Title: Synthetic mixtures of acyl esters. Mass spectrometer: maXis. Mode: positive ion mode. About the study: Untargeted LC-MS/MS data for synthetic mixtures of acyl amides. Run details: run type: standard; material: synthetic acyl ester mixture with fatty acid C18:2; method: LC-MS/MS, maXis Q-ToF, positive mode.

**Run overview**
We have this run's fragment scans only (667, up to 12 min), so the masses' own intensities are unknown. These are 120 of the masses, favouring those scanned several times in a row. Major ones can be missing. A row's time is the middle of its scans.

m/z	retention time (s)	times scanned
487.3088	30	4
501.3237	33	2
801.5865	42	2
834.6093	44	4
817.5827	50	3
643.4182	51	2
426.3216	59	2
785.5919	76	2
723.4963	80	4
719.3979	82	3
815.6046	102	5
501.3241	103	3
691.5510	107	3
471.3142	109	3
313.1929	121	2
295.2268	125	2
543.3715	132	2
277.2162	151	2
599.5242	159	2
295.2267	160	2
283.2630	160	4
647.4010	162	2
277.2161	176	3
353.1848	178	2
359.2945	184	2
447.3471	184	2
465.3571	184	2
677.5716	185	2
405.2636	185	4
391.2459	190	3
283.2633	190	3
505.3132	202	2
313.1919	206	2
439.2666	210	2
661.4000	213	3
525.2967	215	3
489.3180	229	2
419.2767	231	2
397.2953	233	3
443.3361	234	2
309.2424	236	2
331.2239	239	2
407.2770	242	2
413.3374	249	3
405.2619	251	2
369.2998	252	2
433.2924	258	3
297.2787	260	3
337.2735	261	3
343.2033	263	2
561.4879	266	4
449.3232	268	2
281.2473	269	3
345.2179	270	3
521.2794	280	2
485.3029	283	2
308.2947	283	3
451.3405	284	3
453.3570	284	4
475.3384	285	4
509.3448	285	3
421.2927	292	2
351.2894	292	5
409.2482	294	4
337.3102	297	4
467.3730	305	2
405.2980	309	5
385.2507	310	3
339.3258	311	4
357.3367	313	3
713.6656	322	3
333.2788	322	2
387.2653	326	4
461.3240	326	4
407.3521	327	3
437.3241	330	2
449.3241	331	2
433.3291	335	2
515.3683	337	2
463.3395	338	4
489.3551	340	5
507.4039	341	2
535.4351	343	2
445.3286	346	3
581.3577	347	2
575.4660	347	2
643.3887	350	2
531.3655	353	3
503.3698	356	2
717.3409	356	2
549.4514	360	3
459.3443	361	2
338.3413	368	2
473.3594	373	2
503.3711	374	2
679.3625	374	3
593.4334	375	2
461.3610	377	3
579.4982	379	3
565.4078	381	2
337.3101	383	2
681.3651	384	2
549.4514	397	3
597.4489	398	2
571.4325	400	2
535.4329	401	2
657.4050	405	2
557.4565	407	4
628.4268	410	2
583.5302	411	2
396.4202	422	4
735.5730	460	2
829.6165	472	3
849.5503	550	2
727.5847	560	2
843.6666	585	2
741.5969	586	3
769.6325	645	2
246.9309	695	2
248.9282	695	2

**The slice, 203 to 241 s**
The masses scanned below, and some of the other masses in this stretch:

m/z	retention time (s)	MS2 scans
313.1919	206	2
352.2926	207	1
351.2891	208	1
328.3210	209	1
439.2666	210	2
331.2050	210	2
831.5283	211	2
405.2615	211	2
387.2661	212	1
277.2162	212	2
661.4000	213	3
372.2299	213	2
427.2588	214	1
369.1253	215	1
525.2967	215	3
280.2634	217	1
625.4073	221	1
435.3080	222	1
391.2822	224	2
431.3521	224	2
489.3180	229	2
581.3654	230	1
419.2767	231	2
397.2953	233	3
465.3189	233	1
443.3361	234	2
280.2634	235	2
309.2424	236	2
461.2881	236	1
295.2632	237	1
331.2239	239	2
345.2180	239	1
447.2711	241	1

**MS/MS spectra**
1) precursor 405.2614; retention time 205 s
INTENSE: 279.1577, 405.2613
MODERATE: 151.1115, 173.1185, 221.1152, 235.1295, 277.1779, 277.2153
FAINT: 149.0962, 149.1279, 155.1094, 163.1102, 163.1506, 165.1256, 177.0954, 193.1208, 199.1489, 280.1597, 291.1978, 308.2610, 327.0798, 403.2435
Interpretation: Best ion formula, uncertain: C22H38NaO5+. (p = 0.68).
Annotated peaks:
405.2613 = precursor
279.1577 = C16H23O4+
277.1779 = C15H26NaO3+
235.1295 = C12H20NaO3+
221.1152 = C11H18NaO3+
149.0962 = C10H13O+
Ranked candidates for C22H38O5 [M+Na]+:
0.10 Unoprostone, CCCCCCCC(=O)CCC1C(O)CC(O)C1CC=CCCCC(=O)O
0.90 not listed

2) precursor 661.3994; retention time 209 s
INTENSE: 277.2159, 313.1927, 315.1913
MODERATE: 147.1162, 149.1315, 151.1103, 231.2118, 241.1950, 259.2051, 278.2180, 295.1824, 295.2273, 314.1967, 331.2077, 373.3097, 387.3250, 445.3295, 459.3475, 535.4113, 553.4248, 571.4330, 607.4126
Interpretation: Not annotated.

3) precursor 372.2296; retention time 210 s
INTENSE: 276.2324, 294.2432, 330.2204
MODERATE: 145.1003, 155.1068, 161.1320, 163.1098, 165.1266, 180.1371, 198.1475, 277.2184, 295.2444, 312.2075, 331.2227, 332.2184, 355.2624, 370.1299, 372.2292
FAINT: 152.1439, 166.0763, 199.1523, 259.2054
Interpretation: Ranked ion formulas (unconfirmed): C19H35NO4P+, score 0.09. By mass alone: 155.1068 C9H15O2+.

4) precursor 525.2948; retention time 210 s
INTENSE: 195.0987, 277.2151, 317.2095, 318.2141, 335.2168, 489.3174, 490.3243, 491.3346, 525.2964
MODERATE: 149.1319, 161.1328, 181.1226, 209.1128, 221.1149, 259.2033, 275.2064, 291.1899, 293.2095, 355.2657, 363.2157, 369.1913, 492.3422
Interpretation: Precursor loses HCl to 489.3174.

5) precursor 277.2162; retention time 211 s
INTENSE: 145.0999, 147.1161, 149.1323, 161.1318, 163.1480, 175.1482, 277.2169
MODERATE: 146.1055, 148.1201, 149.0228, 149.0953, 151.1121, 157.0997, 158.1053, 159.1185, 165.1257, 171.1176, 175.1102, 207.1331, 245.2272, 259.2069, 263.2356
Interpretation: Best ion formula, uncertain: C18H29O2+. This spectrum alone may not be enough to confirm it. (p = 0.60).
Annotated peaks:
149.0953 = C10H13O+

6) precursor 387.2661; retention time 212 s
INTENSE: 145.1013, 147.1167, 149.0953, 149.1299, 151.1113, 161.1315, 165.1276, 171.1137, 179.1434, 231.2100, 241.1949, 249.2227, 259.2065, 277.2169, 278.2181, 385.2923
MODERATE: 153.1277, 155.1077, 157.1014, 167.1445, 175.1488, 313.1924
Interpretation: By mass alone: 157.1014 C12H13+.

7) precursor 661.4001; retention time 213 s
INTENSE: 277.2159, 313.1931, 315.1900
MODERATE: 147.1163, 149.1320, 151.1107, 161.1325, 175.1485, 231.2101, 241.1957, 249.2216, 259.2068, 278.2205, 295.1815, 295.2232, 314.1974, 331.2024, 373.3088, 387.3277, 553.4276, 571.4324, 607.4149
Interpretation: Unknown.

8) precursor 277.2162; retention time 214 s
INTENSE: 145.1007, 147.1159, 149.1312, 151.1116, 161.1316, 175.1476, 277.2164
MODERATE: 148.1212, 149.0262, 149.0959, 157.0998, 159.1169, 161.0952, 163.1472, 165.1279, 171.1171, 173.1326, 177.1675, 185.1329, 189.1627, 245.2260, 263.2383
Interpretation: The ion is C18H29O2+. (p = 1.00).
Annotated peaks:
189.1627 = C14H21+ (loss of C4H8O2)
173.1326 = C13H17+
161.0952 = C11H13O+
149.0959 = C10H13O+

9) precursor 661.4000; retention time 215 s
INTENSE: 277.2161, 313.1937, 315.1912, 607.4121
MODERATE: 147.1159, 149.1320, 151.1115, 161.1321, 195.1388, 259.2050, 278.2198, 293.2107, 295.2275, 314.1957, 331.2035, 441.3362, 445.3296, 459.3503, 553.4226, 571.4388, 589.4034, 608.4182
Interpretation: Not annotated.

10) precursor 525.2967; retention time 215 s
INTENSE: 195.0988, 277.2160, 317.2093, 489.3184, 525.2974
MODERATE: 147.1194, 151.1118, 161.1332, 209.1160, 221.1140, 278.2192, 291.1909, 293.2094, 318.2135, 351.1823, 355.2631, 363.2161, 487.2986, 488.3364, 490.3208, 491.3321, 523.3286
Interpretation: Precursor loses HCl to 489.3184.

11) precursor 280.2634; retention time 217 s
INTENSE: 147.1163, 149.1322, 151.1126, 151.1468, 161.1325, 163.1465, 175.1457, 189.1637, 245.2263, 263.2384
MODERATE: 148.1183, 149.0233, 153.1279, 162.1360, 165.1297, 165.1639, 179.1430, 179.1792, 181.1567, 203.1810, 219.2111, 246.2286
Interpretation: The ion is C18H34NO+.

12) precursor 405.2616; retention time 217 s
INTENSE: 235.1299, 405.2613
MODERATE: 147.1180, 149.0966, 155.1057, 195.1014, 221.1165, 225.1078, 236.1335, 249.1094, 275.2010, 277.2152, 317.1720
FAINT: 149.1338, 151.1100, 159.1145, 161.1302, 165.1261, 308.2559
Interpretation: Best ion formula, uncertain: C22H38NaO5+. (p = 0.68).
Annotated peaks:
405.2613 = precursor
317.1720 = C17H26NaO4+ (loss of C5H12O)
275.2010 = C18H27O2+
249.1094 = C12H18NaO4+
235.1299 = C12H20NaO3+
221.1165 = C13H17O3+
195.1014 = C11H15O3+
155.1057 = C9H15O2+
149.0966 = C10H13O+
Ranked candidates for C22H38O5 [M+Na]+:
0.26 Unoprostone, CCCCCCCC(=O)CCC1C(O)CC(O)C1CC=CCCCC(=O)O
0.74 not listed

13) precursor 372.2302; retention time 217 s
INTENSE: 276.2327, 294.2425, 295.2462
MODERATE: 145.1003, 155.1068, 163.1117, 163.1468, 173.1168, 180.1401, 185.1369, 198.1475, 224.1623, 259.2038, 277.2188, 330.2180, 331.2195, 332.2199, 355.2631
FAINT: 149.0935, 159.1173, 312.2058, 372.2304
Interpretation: Ranked ion formulas (unconfirmed): C19H35NO4P+, score 0.23. Precursor loses C2H2O to 330.2180. By mass alone: 155.1068 C9H15O2+.

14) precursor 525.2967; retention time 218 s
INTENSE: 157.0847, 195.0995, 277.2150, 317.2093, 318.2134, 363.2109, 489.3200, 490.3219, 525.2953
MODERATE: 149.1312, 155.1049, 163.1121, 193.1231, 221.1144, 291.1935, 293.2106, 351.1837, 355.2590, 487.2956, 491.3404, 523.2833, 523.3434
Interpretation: Precursor loses HCl to 489.3200.

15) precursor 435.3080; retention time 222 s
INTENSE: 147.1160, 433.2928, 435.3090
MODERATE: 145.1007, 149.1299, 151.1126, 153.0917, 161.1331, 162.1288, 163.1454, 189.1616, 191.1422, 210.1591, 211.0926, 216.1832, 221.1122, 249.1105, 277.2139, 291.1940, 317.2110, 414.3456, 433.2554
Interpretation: No confident match or formula.

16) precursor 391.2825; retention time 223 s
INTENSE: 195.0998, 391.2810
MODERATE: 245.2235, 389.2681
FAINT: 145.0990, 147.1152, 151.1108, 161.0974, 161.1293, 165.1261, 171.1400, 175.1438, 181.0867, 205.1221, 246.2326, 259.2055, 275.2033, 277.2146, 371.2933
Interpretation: Best ion formula, uncertain: C22H40NaO4+.

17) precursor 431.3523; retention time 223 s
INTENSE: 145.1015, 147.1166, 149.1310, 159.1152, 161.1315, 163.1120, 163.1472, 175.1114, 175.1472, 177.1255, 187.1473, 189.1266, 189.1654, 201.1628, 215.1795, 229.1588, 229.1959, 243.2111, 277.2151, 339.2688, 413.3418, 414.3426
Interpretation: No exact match. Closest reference: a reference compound, COC(=O)CCC(C)C1CCC2C3C(O)CC4CC(O)CCC4(C)C3CCC12C ([M+H-H2O]+ 389.3050), shifted by +42.0470 (+C3H6). That gives C28H47O3+. Treat the relationship as a lead only.
Annotated peaks:
413.3418 = C28H45O2+ (loss of H2O)
243.2111 = C18H27+
229.1588 = C16H21O+
215.1795 = C16H23+
201.1628 = C15H21+
189.1266 = C13H17O+
187.1473 = C14H19+
175.1114 = C12H15O+

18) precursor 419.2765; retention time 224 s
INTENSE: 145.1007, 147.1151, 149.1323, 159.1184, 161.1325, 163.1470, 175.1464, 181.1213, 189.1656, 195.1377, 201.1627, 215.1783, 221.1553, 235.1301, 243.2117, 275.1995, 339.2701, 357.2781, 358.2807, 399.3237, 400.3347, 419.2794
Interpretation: Unassigned.

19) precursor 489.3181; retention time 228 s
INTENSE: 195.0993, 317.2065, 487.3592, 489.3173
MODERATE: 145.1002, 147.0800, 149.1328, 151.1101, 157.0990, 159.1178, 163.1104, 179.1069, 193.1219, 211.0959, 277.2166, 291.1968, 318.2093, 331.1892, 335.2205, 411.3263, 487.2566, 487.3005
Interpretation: Unassigned.

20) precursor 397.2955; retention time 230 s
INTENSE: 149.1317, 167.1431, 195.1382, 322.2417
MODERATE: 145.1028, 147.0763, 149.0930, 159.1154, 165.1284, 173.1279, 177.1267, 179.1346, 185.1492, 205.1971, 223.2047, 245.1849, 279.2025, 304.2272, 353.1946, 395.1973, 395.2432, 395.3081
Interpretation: Best ion formula, uncertain: C23H41O5+. (p = 0.79).
Annotated peaks:
223.2047 = C15H27O+
195.1382 = C12H19O2+
177.1267 = C12H17O+
167.1431 = C11H19O+

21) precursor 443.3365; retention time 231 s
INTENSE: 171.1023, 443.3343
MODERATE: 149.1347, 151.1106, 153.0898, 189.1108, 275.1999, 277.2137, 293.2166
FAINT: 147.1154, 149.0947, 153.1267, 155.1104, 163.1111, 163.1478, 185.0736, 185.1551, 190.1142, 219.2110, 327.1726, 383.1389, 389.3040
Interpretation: Precursor loses 3 H2O to 389.3040.

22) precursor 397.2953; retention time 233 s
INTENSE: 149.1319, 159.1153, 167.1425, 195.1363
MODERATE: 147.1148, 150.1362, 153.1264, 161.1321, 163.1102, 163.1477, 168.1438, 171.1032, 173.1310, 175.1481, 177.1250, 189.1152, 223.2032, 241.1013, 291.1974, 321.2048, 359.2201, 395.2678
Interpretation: Likely formula C23H40O5 ([M+H]+, ion C23H41O5+).

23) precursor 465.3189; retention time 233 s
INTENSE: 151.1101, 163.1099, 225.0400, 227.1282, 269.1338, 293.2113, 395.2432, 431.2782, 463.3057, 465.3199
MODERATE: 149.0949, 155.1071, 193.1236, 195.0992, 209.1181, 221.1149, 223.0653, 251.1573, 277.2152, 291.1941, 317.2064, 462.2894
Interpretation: By mass alone: 155.1071 C9H15O2+.

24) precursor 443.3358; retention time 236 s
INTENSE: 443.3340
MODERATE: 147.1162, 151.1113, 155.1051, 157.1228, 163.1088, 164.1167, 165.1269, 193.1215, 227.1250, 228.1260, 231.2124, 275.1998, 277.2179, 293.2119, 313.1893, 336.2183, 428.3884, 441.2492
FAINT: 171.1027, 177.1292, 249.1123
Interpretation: Not annotated.

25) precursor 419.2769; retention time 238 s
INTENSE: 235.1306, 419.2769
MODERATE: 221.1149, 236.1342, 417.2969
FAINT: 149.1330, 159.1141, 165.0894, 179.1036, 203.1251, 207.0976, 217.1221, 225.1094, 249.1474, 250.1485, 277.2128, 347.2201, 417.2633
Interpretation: Appears at about the same time as scan 22, and the two masses fit one molecule, C23H40O5, as [M+H]+ there and [M+Na]+ here. The ion is then C23H40NaO5+.
Annotated peaks:
419.2769 = precursor
249.1474 = C15H21O3+
235.1306 = C12H20NaO3+
225.1094 = C10H18NaO4+
221.1149 = C11H18NaO3+
217.1221 = C14H17O2+
179.1036 = C9H16NaO2+

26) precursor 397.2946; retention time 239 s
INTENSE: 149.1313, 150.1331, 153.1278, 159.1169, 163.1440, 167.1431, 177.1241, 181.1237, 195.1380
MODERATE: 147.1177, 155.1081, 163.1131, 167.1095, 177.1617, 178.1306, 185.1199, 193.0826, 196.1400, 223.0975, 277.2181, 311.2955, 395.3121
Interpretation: Likely formula C23H40O5 ([M+H]+, ion C23H41O5+).

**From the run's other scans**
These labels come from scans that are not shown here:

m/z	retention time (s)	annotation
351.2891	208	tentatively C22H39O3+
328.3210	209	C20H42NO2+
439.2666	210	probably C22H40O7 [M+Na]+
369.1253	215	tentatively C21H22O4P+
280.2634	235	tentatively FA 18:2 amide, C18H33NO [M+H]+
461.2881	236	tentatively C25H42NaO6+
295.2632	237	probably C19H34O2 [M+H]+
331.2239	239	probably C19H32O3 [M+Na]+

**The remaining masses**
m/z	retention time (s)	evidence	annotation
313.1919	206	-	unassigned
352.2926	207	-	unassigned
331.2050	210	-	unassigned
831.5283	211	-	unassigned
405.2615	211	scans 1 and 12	tentatively C22H38NaO5+
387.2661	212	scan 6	unassigned
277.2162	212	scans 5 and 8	tentatively C18H29O2+
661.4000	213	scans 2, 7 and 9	unassigned
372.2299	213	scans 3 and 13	unassigned
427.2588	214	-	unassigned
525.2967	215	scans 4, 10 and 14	unassigned
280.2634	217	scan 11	probably C18H34NO+
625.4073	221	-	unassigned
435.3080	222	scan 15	unassigned
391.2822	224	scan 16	tentatively C22H40NaO4+
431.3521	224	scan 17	C28H47O3+
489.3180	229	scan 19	unassigned
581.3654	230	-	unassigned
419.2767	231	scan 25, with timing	probably [M+Na]+ of the molecule that gives 397.2953 (C23H40O5)
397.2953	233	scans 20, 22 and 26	probably C23H40O5 [M+H]+
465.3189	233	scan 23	unassigned
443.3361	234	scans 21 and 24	unassigned
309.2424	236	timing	probably [M+H]+ of the molecule that gives 331.2239 (C19H32O3)
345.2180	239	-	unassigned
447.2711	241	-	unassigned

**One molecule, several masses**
- At 233 s, 2 masses probably come from one molecule, C23H40O5: 397.2953 [M+H]+ and 419.2767 [M+Na]+.
- At 239 s, 2 masses probably come from one molecule, C19H32O3: 331.2239 [M+Na]+ and 309.2424 [M+H]+.